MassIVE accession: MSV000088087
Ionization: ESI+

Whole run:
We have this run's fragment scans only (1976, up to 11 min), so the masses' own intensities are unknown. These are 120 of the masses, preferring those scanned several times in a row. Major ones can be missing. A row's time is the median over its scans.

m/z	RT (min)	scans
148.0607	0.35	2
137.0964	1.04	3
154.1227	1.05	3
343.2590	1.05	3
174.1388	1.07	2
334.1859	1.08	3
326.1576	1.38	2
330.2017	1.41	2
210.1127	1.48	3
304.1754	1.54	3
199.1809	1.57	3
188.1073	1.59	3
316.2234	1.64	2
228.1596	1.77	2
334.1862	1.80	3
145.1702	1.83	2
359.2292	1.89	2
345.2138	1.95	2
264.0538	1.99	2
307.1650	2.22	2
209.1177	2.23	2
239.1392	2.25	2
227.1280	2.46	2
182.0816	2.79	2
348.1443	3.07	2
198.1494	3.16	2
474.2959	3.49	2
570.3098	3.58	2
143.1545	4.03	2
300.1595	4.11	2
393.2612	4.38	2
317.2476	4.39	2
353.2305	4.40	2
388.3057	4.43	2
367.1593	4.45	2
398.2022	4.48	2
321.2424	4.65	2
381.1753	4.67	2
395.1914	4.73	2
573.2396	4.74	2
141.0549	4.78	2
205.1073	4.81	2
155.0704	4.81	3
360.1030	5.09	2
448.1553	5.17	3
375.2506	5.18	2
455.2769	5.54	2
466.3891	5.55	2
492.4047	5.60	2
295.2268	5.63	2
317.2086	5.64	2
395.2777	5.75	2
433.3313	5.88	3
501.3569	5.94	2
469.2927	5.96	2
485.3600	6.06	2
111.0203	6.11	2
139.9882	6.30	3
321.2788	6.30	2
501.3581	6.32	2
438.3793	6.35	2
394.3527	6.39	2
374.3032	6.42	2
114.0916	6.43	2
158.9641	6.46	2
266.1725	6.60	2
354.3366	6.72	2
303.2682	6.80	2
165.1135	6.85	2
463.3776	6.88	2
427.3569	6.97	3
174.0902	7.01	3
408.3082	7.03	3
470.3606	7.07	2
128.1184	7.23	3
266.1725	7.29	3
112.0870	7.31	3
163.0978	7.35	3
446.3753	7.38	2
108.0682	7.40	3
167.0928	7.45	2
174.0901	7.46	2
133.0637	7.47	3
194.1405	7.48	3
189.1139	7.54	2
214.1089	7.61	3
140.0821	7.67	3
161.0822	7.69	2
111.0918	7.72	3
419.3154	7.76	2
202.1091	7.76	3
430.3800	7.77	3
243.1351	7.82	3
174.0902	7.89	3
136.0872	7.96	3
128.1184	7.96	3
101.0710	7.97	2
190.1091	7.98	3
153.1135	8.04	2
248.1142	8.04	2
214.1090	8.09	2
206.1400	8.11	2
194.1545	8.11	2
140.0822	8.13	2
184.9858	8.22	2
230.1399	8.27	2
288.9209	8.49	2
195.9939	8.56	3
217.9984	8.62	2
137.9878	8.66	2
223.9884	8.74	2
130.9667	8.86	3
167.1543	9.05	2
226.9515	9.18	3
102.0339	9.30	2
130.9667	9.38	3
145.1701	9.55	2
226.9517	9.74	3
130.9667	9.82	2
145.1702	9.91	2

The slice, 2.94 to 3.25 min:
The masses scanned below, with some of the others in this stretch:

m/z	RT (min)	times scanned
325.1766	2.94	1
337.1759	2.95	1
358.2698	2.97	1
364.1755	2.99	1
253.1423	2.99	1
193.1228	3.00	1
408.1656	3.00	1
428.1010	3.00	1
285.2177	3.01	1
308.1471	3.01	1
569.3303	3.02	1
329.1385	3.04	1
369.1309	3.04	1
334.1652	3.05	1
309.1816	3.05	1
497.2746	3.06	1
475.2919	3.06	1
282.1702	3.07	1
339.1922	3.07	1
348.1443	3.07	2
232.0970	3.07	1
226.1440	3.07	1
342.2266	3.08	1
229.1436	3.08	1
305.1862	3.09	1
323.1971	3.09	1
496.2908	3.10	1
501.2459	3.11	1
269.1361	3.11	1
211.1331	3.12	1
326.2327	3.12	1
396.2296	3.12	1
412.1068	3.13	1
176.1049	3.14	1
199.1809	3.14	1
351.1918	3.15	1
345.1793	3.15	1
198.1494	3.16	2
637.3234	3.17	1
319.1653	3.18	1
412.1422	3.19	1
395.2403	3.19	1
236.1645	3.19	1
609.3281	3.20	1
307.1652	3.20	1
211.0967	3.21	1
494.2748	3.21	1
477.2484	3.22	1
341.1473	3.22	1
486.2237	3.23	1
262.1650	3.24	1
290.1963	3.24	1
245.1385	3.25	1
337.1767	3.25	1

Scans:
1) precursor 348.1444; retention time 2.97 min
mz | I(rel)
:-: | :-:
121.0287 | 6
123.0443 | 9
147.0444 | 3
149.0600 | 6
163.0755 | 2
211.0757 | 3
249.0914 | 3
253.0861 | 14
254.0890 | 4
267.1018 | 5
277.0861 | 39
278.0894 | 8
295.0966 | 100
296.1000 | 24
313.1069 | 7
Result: C18H22NO6+; most likely C18H18O6 as [M+NH4]+. No structure assigned. (p = 0.98).
Ranked candidates for C18H18O6 [M+NH4]+:
- O=C(O)CCc1ccc(Oc2cc(CCC(=O)O)ccc2O)cc1: 0.09
- O=C(O)CCc1ccc(O)c(-c2cc(CCC(=O)O)ccc2O)c1: 0.08
- O=C(O)CC(c1cccc(O)c1)C(CC(=O)O)c1cccc(O)c1 (in silico): 0.03
- other: 0.80
Peaks:
- m/z 121.0287 C7H5O2+
- m/z 123.0443 C7H7O2+
- m/z 149.0600 C9H9O2+ (C9H13NO4 lost)
- m/z 253.0861 C16H13O3+
- m/z 267.1018 C17H15O3+
- m/z 277.0861 C18H13O3+
- m/z 295.0966 C18H15O4+ (2 H2O + NH3 lost)
- m/z 313.1069 C18H17O5+ (H2O + NH3 lost)

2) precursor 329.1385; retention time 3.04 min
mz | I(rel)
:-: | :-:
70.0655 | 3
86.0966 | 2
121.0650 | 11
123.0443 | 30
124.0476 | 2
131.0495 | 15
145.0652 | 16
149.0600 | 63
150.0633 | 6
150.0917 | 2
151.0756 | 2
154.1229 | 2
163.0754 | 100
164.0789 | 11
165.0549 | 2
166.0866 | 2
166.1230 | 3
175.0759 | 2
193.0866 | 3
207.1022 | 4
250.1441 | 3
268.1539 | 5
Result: Composition C19H21O5+; not identified further. (p = 1.00).
Ranked candidates:
- 1,7-bis(3,4-dihydroxyphenyl)-6-hydroxyheptan-3-one, O=C(CCc1ccc(O)c(O)c1)CCC(O)Cc1ccc(O)c(O)c1 as [M+H-H2O]+: 0.29
- Hirsutanonol, O=C(CCc1ccc(O)c(O)c1)CC(O)CCc1ccc(O)c(O)c1 as [M+H-H2O]+: 0.10
- hirsutanone, O=C(C=CCCc1ccc(O)c(O)c1)CCc1ccc(O)c(O)c1 as [M+H]+: 0.05
- other: 0.56
Peaks:
- m/z 121.0650 C8H9O+
- m/z 123.0443 C7H7O2+
- m/z 131.0495 C9H7O+ (C10H14O4 lost)
- m/z 145.0652 C10H9O+ (C9H12O4 lost)
- m/z 149.0600 C9H9O2+ (C10H12O3 lost)
- m/z 163.0754 C10H11O2+ (C9H10O3 lost)
- m/z 207.1022 C12H15O3+ (C7H6O2 lost)

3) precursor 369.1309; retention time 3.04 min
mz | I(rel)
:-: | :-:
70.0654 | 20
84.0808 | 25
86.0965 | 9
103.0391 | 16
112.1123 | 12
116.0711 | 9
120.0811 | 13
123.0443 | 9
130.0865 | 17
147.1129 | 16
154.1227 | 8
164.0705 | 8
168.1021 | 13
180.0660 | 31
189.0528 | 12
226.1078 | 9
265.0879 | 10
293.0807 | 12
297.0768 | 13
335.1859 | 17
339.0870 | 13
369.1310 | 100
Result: Low-mass fragments fit 168.1021 C9H14NO2+, 154.1227 C9H16NO+, 147.1129 C6H15N2O2+, 130.0865 C6H12NO2+, 123.0443 C7H7O2+, 120.0811 C8H10N+, 116.0711 C5H10NO2+, 112.1123 C7H14N+, 103.0391 C4H7O3+, 86.0965 C5H12N+, 84.0808 C5H10N+, 70.0654 C4H8N+. Formula candidates: C17H17N6O4+ 0.08. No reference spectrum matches.

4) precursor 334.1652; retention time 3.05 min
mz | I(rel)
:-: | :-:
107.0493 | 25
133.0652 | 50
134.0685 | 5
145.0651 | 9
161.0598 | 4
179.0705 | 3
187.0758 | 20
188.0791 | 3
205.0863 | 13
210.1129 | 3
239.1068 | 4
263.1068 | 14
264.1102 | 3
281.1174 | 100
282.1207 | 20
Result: C18H24NO5+; most likely C18H20O5 as [M+NH4]+. No structure assigned. (p = 0.97).
Peaks:
- m/z 107.0493 C7H7O+
- m/z 133.0652 C9H9O+
- m/z 145.0651 C10H9O+ (C8H15NO4 lost)
- m/z 161.0598 C10H9O2+ (C8H15NO3 lost)
- m/z 187.0758 C12H11O2+ (C6H13NO3 lost)
- m/z 205.0863 C12H13O3+ (C6H11NO2 lost)
- m/z 263.1068 C18H15O2+
- m/z 281.1174 C18H17O3+ (2 H2O + NH3 lost)

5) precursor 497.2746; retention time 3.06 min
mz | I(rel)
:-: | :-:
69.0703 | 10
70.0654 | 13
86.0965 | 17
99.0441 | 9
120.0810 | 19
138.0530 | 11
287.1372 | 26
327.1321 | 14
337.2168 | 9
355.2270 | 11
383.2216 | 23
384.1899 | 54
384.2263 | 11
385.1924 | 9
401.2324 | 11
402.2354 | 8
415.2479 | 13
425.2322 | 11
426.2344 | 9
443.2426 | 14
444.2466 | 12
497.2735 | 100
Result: C25H38N4NaO5+; most likely C25H38N4O5 as [M+Na]+. No structure assigned. (p = 0.91). Class: Polypeptides. This scan alone may not settle the call.
Ranked candidates for C25H38N4O5 [M+Na]+:
- CCC(C)C(NC(=O)C1CCCN1C(=O)C(Cc1ccccc1)NC(=O)C(N)C(C)C)C(=O)O (in silico): 0.06
- CC(C)CC(NC(=O)C1CCCN1C(=O)C(Cc1ccccc1)NC(=O)C(N)C(C)C)C(=O)O (in silico): 0.05
- other: 0.89
Peaks:
- m/z 69.0703 C5H9+
- m/z 70.0654 C4H8N+
- m/z 86.0965 C5H12N+
- m/z 99.0441 C5H7O2+
- m/z 120.0810 C8H10N+
- m/z 138.0530 C5H9NNaO2+
- m/z 287.1372 C14H20N2NaO3+
- m/z 327.1321 C16H20N2NaO4+ (C9H18N2O lost)
- m/z 337.2168 C23H29O2+ (C2H9N4NaO3 lost)
- m/z 355.2270 C23H31O3+ (C2H7N4NaO2 lost)
- m/z 384.1899 C19H27N3NaO4+ (C6H11NO lost)
- m/z 444.2466 C22H35N3NaO5+ (C3H3N lost)
- m/z 497.2735 C25H38N4NaO5+ (precursor)

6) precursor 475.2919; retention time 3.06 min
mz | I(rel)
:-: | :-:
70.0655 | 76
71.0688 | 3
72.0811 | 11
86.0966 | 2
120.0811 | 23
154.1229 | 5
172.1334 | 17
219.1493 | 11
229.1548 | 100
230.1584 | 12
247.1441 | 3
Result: Elutes with scan 5, and together they fit one molecule, C25H38N4O5, as [M+Na]+ there and [M+H]+ here. The ion is then C25H39N4O5+.
Peaks:
- m/z 70.0655 C4H8N+
- m/z 72.0811 C4H10N+
- m/z 120.0811 C8H10N+
- m/z 154.1229 C9H16NO+
- m/z 172.1334 C9H18NO2+
- m/z 219.1493 C13H19N2O+
- m/z 229.1548 C11H21N2O3+

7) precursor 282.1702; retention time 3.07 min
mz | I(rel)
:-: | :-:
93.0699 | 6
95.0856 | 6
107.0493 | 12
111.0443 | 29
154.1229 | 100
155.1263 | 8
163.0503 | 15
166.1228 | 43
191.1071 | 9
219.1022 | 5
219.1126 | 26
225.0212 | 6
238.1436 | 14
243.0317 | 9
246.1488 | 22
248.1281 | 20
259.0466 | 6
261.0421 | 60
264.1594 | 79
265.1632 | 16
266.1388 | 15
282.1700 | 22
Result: C15H24NO4+; most likely C15H23NO4 as [M+H]+. No structure assigned. (p = 0.87).
Peaks:
- m/z 93.0699 C7H9+ (C8H15NO4 lost)
- m/z 95.0856 C7H11+ (C8H13NO4 lost)
- m/z 107.0493 C7H7O+ (C8H17NO3 lost)
- m/z 111.0443 C6H7O2+ (C9H17NO2 lost)
- m/z 154.1229 C9H16NO+ (C6H8O3 lost)
- m/z 166.1228 C10H16NO+ (C5H8O3 lost)
- m/z 191.1071 C12H15O2+ (C3H9NO2 lost)
- m/z 219.1022 C13H15O3+
- m/z 238.1436 C13H20NO3+ (C2H4O lost)
- m/z 246.1488 C15H20NO2+ (2 H2O lost)
- m/z 248.1281 C14H18NO3+
- m/z 264.1594 C15H22NO3+ (H2O lost)
- m/z 266.1388 C14H20NO4+ (CH4 lost)
- m/z 282.1700 C15H24NO4+ (precursor)

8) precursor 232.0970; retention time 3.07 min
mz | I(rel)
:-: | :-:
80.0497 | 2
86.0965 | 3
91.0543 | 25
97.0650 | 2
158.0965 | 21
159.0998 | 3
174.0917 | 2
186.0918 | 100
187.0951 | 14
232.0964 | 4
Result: C13H14NO3+; most likely C13H13NO3 as [M+H]+. No structure assigned. (p = 0.89).
Peaks:
- m/z 91.0543 C7H7+ (C6H7NO3 lost)
- m/z 158.0965 C11H12N+ (C2H2O3 lost)
- m/z 186.0918 C12H12NO+ (CH2O2 lost)
- m/z 232.0964 C13H14NO3+ (precursor)

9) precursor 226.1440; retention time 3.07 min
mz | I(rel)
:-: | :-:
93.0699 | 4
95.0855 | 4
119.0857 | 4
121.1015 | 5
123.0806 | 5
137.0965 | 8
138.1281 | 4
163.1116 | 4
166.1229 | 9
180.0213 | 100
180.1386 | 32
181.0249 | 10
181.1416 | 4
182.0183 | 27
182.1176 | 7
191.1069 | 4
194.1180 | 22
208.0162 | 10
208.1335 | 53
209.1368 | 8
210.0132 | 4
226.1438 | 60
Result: C12H20NO3+; most likely C12H19NO3 as [M+H]+. No structure assigned.

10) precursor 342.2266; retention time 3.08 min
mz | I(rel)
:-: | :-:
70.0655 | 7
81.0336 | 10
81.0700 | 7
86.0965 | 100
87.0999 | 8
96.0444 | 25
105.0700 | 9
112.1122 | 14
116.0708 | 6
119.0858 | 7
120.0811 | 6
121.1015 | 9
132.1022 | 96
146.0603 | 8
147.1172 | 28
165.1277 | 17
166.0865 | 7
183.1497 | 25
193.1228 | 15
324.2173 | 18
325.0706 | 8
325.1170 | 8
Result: C18H32NO5+; most likely C18H31NO5 as [M+H]+. No structure assigned. (p = 0.95). Class: Carboxylic acids and derivatives.
Peaks:
- m/z 70.0655 C4H8N+
- m/z 81.0336 C5H5O+
- m/z 81.0700 C6H9+
- m/z 86.0965 C5H12N+
- m/z 96.0444 C5H6NO+
- m/z 105.0700 C8H9+
- m/z 112.1122 C7H14N+
- m/z 116.0708 C5H10NO2+
- m/z 119.0858 C9H11+
- m/z 120.0811 C8H10N+
- m/z 121.1015 C9H13+
- m/z 132.1022 C6H14NO2+
- m/z 146.0603 C9H8NO+
- m/z 147.1172 C11H15+ (C7H17NO5 lost)
- m/z 165.1277 C11H17O+ (C7H15NO4 lost)
- m/z 166.0865 C9H12NO2+ (C9H20O3 lost)
- m/z 193.1228 C12H17O2+ (C6H15NO3 lost)
- m/z 324.2173 C18H30NO4+ (H2O lost)

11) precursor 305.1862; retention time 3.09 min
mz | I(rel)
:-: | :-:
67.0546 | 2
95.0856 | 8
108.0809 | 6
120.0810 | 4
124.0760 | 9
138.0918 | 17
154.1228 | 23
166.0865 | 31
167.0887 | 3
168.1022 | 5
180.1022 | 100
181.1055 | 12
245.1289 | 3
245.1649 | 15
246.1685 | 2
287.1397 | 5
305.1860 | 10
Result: Composition C17H25N2O3+; not identified further. (p = 0.98).
Peaks:
- m/z 95.0856 C7H11+
- m/z 108.0809 C7H10N+ (C10H15NO3 lost)
- m/z 124.0760 C7H10NO+ (C10H15NO2 lost)
- m/z 138.0918 C8H12NO+ (C9H13NO2 lost)
- m/z 154.1228 C9H16NO+ (C8H9NO2 lost)
- m/z 166.0865 C9H12NO2+ (C8H13NO lost)
- m/z 168.1022 C9H14NO2+ (C8H11NO lost)
- m/z 180.1022 C10H14NO2+ (C7H11NO lost)
- m/z 245.1649 C15H21N2O+ (C2H4O2 lost)
- m/z 305.1860 C17H25N2O3+ (precursor)

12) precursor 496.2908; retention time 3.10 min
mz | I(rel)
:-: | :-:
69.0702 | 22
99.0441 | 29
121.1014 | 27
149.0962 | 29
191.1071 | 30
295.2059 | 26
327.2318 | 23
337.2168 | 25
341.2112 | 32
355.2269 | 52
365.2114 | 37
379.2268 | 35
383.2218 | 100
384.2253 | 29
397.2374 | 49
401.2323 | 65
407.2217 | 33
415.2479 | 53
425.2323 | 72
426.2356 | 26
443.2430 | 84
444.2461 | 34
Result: C26H42NO8+; most likely C26H38O8 as [M+NH4]+. No structure assigned. (p = 0.98).
Ranked candidates for C26H38O8 [M+NH4]+:
- C=C1CC2C(C)(CCC(=O)O)C(C(C)(C)O)CCC2(C)C2C(=O)OC(C)(C(=O)OC)C(=O)C12C: 0.11
- C=C1CC2C(C)(CCC(=O)O)C(C(C)(C)O)CCC2(C)C2(C(=O)OC)C(=O)C(C)(O)C(=O)C12C: 0.06
- other: 0.83
Peaks:
- m/z 69.0702 C5H9+
- m/z 99.0441 C5H7O2+
- m/z 121.1014 C9H13+
- m/z 149.0962 C10H13O+
- m/z 191.1071 C12H15O2+
- m/z 327.2318 C22H31O2+ (C4H11NO6 lost)
- m/z 337.2168 C23H29O2+
- m/z 355.2269 C23H31O3+
- m/z 365.2114 C24H29O3+
- m/z 379.2268 C25H31O3+
- m/z 383.2218 C24H31O4+
- m/z 397.2374 C25H33O4+
- m/z 401.2323 C24H33O5+
- m/z 407.2217 C26H31O4+
- m/z 415.2479 C25H35O5+
- m/z 425.2323 C26H33O5+
- m/z 443.2430 C26H35O6+ (2 H2O + NH3 lost)

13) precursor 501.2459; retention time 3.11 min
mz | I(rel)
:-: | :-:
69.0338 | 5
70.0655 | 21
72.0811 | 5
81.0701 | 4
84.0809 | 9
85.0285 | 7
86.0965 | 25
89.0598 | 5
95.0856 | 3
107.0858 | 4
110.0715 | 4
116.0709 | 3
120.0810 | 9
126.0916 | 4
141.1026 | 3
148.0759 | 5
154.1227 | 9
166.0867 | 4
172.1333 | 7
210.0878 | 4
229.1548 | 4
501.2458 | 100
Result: Appears at about the same time as scan 12, and together they fit one molecule, C26H38O8, as [M+NH4]+ there and [M+Na]+ here. Going by this scan only: Low-mass fragments fit 172.1333 C9H18NO2+, 166.0867 C9H12NO2+, 154.1227 C9H16NO+, 141.1026 C7H13N2O+, 126.0916 C7H12NO+, 120.0810 C8H10N+, 116.0709 C5H10NO2+, 110.0715 C5H8N3+, 107.0858 C8H11+, 95.0856 C7H11+, 89.0598 C4H9O2+, 86.0965 C5H12N+, 85.0285 C4H5O2+, 84.0809 C5H10N+, 81.0701 C6H9+, 72.0811 C4H10N+, 70.0655 C4H8N+, 69.0338 C4H5O+. Formula candidates: C24H33N6O6+ 0.28. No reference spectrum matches.

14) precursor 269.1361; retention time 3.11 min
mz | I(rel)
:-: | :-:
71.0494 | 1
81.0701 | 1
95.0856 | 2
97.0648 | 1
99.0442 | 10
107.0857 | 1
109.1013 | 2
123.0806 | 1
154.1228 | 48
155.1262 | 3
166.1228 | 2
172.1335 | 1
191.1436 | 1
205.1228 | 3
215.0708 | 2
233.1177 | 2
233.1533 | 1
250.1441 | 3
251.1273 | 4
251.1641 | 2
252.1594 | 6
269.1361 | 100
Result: Composition C12H22NaO5+; not identified further. Another ion of the same compound would help confirm this.

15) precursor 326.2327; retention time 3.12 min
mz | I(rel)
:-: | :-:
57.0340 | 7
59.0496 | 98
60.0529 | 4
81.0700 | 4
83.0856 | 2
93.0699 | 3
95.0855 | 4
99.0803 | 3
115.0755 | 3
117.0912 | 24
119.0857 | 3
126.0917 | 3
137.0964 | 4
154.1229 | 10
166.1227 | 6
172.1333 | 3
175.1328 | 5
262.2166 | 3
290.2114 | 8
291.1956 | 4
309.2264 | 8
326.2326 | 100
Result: Composition C18H32NO4+; not identified further. (p = 0.99).
Peaks:
- m/z 57.0340 C3H5O+
- m/z 59.0496 C3H7O+
- m/z 95.0855 C7H11+
- m/z 117.0912 C6H13O2+
- m/z 154.1229 C9H16NO+ (C9H16O3 lost)
- m/z 166.1227 C10H16NO+ (C8H16O3 lost)
- m/z 175.1328 C9H19O3+ (C9H13NO lost)
- m/z 290.2114 C18H28NO2+ (2 H2O lost)
- m/z 326.2326 C18H32NO4+ (precursor)

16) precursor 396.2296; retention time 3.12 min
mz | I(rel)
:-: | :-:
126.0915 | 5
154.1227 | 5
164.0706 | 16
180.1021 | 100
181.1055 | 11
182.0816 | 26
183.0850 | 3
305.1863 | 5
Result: Formula candidates: C21H35NO4P+ 0.48. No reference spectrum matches.

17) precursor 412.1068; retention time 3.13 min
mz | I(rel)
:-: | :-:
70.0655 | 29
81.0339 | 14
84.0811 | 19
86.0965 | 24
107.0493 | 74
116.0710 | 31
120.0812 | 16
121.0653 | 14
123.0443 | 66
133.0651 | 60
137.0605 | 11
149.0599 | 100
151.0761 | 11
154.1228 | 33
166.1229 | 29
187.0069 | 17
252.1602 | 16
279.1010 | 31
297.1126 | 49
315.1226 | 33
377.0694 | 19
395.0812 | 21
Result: Mass differences fit NH3 to 395.0812, H2O + NH3 to 377.0694. Low-mass fragments fit 166.1229 C10H16NO+, 154.1228 C9H16NO+, 123.0443 C7H7O2+, 121.0653 C8H9O+, 120.0812 C8H10N+, 116.0710 C5H10NO2+, 107.0493 C7H7O+, 86.0965 C5H12N+, 84.0811 C5H10N+, 81.0339 C5H5O+, 70.0655 C4H8N+. Formula candidates: C16H24ClN3NaO4S+ 0.14. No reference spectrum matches.

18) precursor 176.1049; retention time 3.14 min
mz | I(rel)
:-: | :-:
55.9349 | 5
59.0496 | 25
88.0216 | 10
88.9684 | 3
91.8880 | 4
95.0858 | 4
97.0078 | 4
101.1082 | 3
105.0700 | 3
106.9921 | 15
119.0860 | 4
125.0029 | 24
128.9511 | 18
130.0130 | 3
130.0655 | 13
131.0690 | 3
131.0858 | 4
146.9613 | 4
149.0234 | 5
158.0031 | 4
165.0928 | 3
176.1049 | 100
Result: Tentative composition C9H15NNaO+. Another ion of the same compound would help confirm this.

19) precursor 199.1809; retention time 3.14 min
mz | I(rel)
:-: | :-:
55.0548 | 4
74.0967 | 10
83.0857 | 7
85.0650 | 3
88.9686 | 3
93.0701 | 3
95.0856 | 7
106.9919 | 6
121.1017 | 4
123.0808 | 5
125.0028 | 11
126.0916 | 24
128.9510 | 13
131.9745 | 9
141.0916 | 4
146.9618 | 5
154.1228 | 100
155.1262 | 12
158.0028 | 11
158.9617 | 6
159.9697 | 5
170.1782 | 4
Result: Tentative composition C11H23N2O+. The call may need more than this one scan. (p = 0.77).
Ranked candidates for C11H22N2O [M+H]+:
- 3-cyclohexyl-1,1-diethylurea, CCN(CC)C(=O)NC1CCCCC1: 0.26
- other: 0.74
Peaks:
- m/z 74.0967 C4H12N+ (C7H11NO lost)
- m/z 83.0857 C6H11+ (C5H12N2O lost)
- m/z 95.0856 C7H11+ (C4H12N2O lost)
- m/z 126.0916 C7H12NO+ (C4H11N lost)
- m/z 154.1228 C9H16NO+ (C2H7N lost)

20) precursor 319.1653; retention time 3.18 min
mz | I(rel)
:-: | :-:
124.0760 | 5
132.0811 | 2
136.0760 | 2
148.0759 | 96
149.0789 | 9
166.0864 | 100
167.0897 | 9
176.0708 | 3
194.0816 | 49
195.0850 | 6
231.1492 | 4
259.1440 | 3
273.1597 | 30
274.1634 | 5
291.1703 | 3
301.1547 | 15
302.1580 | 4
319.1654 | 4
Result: C17H23N2O4+; most likely C17H22N2O4 as [M+H]+. No structure assigned. (p = 0.96).
Peaks:
- m/z 124.0760 C7H10NO+ (C10H13NO3 lost)
- m/z 148.0759 C9H10NO+ (C8H13NO3 lost)
- m/z 166.0864 C9H12NO2+ (C8H11NO2 lost)
- m/z 194.0816 C10H12NO3+ (C7H11NO lost)
- m/z 273.1597 C16H21N2O2+ (CH2O2 lost)
- m/z 301.1547 C17H21N2O3+ (H2O lost)
- m/z 319.1654 C17H23N2O4+ (precursor)

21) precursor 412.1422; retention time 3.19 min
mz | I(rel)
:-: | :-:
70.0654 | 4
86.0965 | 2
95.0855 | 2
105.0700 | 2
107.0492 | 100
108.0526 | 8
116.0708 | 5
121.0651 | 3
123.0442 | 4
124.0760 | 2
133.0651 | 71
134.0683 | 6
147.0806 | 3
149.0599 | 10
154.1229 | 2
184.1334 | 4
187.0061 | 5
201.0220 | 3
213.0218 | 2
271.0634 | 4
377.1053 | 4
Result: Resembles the [M+NH4]+ spectrum of Platyphyllonol (O=C(CCc1ccc(O)cc1)CC(O)CCc1ccc(O)cc1, m/z 332.1856); the precursor differs by +O3S. Ion C19H26NO7S+, neutral C19H22O7S. The link is tentative.
Peaks:
- m/z 105.0700 C8H9+
- m/z 107.0492 C7H7O+
- m/z 121.0651 C8H9O+
- m/z 133.0651 C9H9O+
- m/z 147.0806 C10H11O+
- m/z 149.0599 C9H9O2+
- m/z 187.0061 C7H7O4S+
- m/z 201.0220 C8H9O4S+
- m/z 213.0218 C9H9O4S+ (C10H17NO3 lost)
- m/z 271.0634 C12H15O5S+ (C7H11NO2 lost)
- m/z 377.1053 C19H21O6S+ (H2O + NH3 lost)

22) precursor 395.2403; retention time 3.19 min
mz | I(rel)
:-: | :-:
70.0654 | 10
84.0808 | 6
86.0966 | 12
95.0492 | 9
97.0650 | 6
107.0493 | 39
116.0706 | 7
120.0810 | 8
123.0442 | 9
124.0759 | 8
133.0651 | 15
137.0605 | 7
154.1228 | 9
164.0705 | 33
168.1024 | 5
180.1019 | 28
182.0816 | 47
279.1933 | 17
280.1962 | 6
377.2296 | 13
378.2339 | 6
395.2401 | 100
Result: Mass differences fit H2O to 377.2296. Low-mass fragments fit 168.1024 C9H14NO2+, 154.1228 C9H16NO+, 124.0759 C7H10NO+, 123.0442 C7H7O2+, 120.0810 C8H10N+, 116.0706 C5H10NO2+, 107.0493 C7H7O+, 97.0650 C6H9O+, 95.0492 C6H7O+, 86.0966 C5H12N+, 84.0808 C5H10N+, 70.0654 C4H8N+. Formula: undetermined. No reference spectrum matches.

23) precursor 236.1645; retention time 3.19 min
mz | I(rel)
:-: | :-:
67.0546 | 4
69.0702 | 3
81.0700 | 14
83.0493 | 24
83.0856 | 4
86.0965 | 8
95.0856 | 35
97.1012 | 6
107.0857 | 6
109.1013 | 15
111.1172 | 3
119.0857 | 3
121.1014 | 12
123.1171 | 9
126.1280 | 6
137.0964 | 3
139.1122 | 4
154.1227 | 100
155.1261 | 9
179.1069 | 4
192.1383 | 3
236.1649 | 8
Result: Composition C14H22NO2+; not identified further. (p = 0.98).
Peaks:
- m/z 67.0546 C5H7+ (C9H15NO2 lost)
- m/z 81.0700 C6H9+ (C8H13NO2 lost)
- m/z 83.0493 C5H7O+ (C9H15NO lost)
- m/z 83.0856 C6H11+ (C8H11NO2 lost)
- m/z 86.0965 C5H12N+ (C9H10O2 lost)
- m/z 95.0856 C7H11+ (C7H11NO2 lost)
- m/z 97.1012 C7H13+ (C7H9NO2 lost)
- m/z 107.0857 C8H11+ (C6H11NO2 lost)
- m/z 109.1013 C8H13+ (C6H9NO2 lost)
- m/z 121.1014 C9H13+ (C5H9NO2 lost)
- m/z 123.1171 C9H15+ (C5H7NO2 lost)
- m/z 126.1280 C8H16N+ (C6H6O2 lost)
- m/z 154.1227 C9H16NO+ (C5H6O lost)
- m/z 179.1069 C11H15O2+ (C3H7N lost)
- m/z 236.1649 C14H22NO2+ (precursor)

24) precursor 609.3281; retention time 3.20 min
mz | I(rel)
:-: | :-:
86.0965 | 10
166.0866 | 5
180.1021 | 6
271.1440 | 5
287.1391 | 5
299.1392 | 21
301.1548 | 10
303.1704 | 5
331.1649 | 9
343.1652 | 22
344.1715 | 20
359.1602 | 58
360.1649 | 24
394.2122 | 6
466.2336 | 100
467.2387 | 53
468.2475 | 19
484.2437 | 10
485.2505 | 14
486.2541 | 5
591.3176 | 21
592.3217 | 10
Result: C33H45N4O7+; most likely C33H44N4O7 as [M+H]+. No structure assigned. (p = 0.98). Class: Tetrapyrroles and derivatives.
Peaks:
- m/z 86.0965 C5H12N+
- m/z 166.0866 C9H12NO2+
- m/z 180.1021 C10H14NO2+
- m/z 271.1440 C16H19N2O2+
- m/z 287.1391 C16H19N2O3+
- m/z 299.1392 C17H19N2O3+
- m/z 301.1548 C17H21N2O3+
- m/z 303.1704 C17H23N2O3+
- m/z 331.1649 C18H23N2O4+
- m/z 343.1652 C19H23N2O4+
- m/z 344.1715 C16H26NO7+
- m/z 359.1602 C19H23N2O5+
- m/z 394.2122 C23H28N3O3+
- m/z 466.2336 C26H32N3O5+ (C7H13NO2 lost)
- m/z 484.2437 C26H34N3O6+ (C7H11NO lost)
- m/z 591.3176 C33H43N4O6+ (H2O lost)

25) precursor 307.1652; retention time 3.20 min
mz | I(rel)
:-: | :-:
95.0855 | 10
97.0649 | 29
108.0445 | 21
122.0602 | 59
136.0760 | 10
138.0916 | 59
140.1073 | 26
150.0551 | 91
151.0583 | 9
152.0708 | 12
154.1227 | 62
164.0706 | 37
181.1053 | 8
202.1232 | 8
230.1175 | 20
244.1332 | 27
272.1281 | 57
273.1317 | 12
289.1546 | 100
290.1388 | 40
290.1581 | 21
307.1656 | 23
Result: Composition C16H23N2O4+; not identified further. (p = 0.98).
Peaks:
- m/z 95.0855 C7H11+
- m/z 97.0649 C6H9O+
- m/z 108.0445 C6H6NO+ (C10H17NO3 lost)
- m/z 122.0602 C7H8NO+ (C9H15NO3 lost)
- m/z 136.0760 C8H10NO+ (C8H13NO3 lost)
- m/z 138.0916 C8H12NO+ (C8H11NO3 lost)
- m/z 140.1073 C8H14NO+ (C8H9NO3 lost)
- m/z 150.0551 C8H8NO2+ (C8H15NO2 lost)
- m/z 152.0708 C8H10NO2+ (C8H13NO2 lost)
- m/z 154.1227 C9H16NO+ (C7H7NO3 lost)
- m/z 164.0706 C9H10NO2+ (C7H13NO2 lost)
- m/z 202.1232 C13H16NO+ (C3H7NO3 lost)
- m/z 230.1175 C14H16NO2+ (C2H7NO2 lost)
- m/z 244.1332 C15H18NO2+ (CH5NO2 lost)
- m/z 272.1281 C16H18NO3+ (H2O + NH3 lost)
- m/z 289.1546 C16H21N2O3+ (H2O lost)
- m/z 290.1388 C16H20NO4+ (NH3 lost)
- m/z 307.1656 C16H23N2O4+ (precursor)

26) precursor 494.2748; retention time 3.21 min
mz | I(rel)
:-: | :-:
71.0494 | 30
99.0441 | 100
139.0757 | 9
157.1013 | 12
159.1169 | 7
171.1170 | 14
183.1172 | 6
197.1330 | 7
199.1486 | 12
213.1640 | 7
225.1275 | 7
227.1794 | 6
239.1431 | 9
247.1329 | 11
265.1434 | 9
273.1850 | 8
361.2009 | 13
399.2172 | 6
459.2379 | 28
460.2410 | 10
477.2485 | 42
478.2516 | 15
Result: C26H40NO8+; most likely C26H36O8 as [M+NH4]+. No structure assigned. (p = 0.99).
Peaks:
- m/z 71.0494 C4H7O+
- m/z 99.0441 C5H7O2+
- m/z 139.0757 C8H11O2+
- m/z 157.1013 C12H13+
- m/z 159.1169 C12H15+
- m/z 171.1170 C13H15+
- m/z 183.1172 C14H15+
- m/z 197.1330 C15H17+
- m/z 199.1486 C15H19+
- m/z 213.1640 C16H21+
- m/z 225.1275 C16H17O+
- m/z 227.1794 C17H23+
- m/z 239.1431 C17H19O+
- m/z 247.1329 C15H19O3+
- m/z 265.1434 C15H21O4+
- m/z 273.1850 C18H25O2+
- m/z 361.2009 C21H29O5+ (C5H11NO3 lost)
- m/z 399.2172 C24H31O5+
- m/z 459.2379 C26H35O7+ (H2O + NH3 lost)
- m/z 477.2485 C26H37O8+ (NH3 lost)

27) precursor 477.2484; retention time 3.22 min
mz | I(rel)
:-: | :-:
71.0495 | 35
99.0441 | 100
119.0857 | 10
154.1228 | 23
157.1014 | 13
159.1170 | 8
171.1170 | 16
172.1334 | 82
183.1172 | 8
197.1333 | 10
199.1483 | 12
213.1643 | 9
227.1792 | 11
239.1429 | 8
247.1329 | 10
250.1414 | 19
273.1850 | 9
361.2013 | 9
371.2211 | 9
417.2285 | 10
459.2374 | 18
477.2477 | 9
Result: Appears at about the same time as scan 26, and together they fit one molecule, C26H36O8, as [M+NH4]+ there and [M+H]+ here. That would make the ion C26H37O8+.
Peaks:
- m/z 71.0495 C4H7O+
- m/z 99.0441 C5H7O2+
- m/z 119.0857 C9H11+
- m/z 157.1014 C12H13+
- m/z 159.1170 C12H15+
- m/z 171.1170 C13H15+
- m/z 183.1172 C14H15+
- m/z 197.1333 C15H17+
- m/z 199.1483 C15H19+
- m/z 213.1643 C16H21+
- m/z 227.1792 C17H23+
- m/z 239.1429 C17H19O+
- m/z 247.1329 C15H19O3+
- m/z 273.1850 C18H25O2+
- m/z 361.2013 C21H29O5+ (C5H8O3 lost)
- m/z 371.2211 C23H31O4+ (C3H6O4 lost)
- m/z 417.2285 C24H33O6+ (C2H4O2 lost)
- m/z 459.2374 C26H35O7+ (H2O lost)
- m/z 477.2477 C26H37O8+ (precursor)

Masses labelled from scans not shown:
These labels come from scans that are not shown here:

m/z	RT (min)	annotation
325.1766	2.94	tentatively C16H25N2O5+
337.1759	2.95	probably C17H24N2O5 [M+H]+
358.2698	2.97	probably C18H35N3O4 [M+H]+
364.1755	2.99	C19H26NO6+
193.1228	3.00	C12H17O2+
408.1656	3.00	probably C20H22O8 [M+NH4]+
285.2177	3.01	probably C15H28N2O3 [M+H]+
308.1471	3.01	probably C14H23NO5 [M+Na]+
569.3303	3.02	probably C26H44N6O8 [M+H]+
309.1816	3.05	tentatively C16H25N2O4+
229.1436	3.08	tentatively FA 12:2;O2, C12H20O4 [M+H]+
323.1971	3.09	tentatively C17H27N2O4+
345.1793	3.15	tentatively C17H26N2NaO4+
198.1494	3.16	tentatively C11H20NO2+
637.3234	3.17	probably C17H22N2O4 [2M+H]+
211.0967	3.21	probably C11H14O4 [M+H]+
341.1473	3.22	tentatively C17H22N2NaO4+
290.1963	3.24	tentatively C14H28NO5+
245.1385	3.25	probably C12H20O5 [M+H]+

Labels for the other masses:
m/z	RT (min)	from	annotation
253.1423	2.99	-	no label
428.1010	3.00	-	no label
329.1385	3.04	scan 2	C19H21O5+
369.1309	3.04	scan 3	no label
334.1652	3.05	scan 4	probably C18H20O5 [M+NH4]+
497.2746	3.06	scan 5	probably C25H38N4O5 [M+Na]+
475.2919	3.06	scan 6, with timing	probably [M+H]+ of the molecule that gives 497.2746 (C25H38N4O5)
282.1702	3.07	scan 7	probably C15H23NO4 [M+H]+
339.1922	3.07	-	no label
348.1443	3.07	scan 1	probably C18H18O6 [M+NH4]+
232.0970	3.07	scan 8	probably C13H13NO3 [M+H]+
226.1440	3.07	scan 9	probably C12H19NO3 [M+H]+
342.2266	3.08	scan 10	probably C18H31NO5 [M+H]+
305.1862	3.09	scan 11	C17H25N2O3+
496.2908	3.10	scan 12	probably C26H38O8 [M+NH4]+
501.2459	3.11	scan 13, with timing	probably [M+Na]+ of the molecule that gives 496.2908 (C26H38O8)
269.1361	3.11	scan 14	probably C12H22NaO5+
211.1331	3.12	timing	probably [M+H-H2O]+ of the molecule that gives 229.1436 (tentatively FA 12:2;O2)
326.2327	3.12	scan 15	C18H32NO4+
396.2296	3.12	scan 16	no label
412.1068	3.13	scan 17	no label
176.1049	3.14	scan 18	tentatively C9H15NNaO+
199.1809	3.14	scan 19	tentatively C11H23N2O+
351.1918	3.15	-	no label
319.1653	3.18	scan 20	probably C17H22N2O4 [M+H]+
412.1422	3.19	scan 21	probably C19H22O7S [M+NH4]+
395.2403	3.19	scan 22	no label
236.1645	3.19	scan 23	C14H22NO2+
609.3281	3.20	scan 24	probably C33H44N4O7 [M+H]+
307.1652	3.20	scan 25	C16H23N2O4+
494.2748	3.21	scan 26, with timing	probably [M+NH4]+ of the molecule that gives 477.2484 (C26H36O8)
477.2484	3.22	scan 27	probably C26H36O8 [M+H]+
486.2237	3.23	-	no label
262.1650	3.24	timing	probably [M+NH4]+ of the molecule that gives 245.1385 (C12H20O5)
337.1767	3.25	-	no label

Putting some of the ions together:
- At 3.06 min, 2 masses probably come from one molecule, C25H38N4O5: 497.2746 [M+Na]+ and 475.2919 [M+H]+.
- At 3.08 min, 2 masses probably come from one molecule, tentatively FA 12:2;O2 (C12H20O4): 229.1436 [M+H]+ and 211.1331 [M+H-H2O]+.
- At 3.10 min, 2 masses probably come from one molecule, C26H38O8: 496.2908 [M+NH4]+ and 501.2459 [M+Na]+.
- At 3.22 min, 2 masses probably come from one molecule, C26H36O8: 477.2484 [M+H]+ and 494.2748 [M+NH4]+.
- At 3.25 min, 2 masses probably come from one molecule, C12H20O5: 245.1385 [M+H]+ and 262.1650 [M+NH4]+.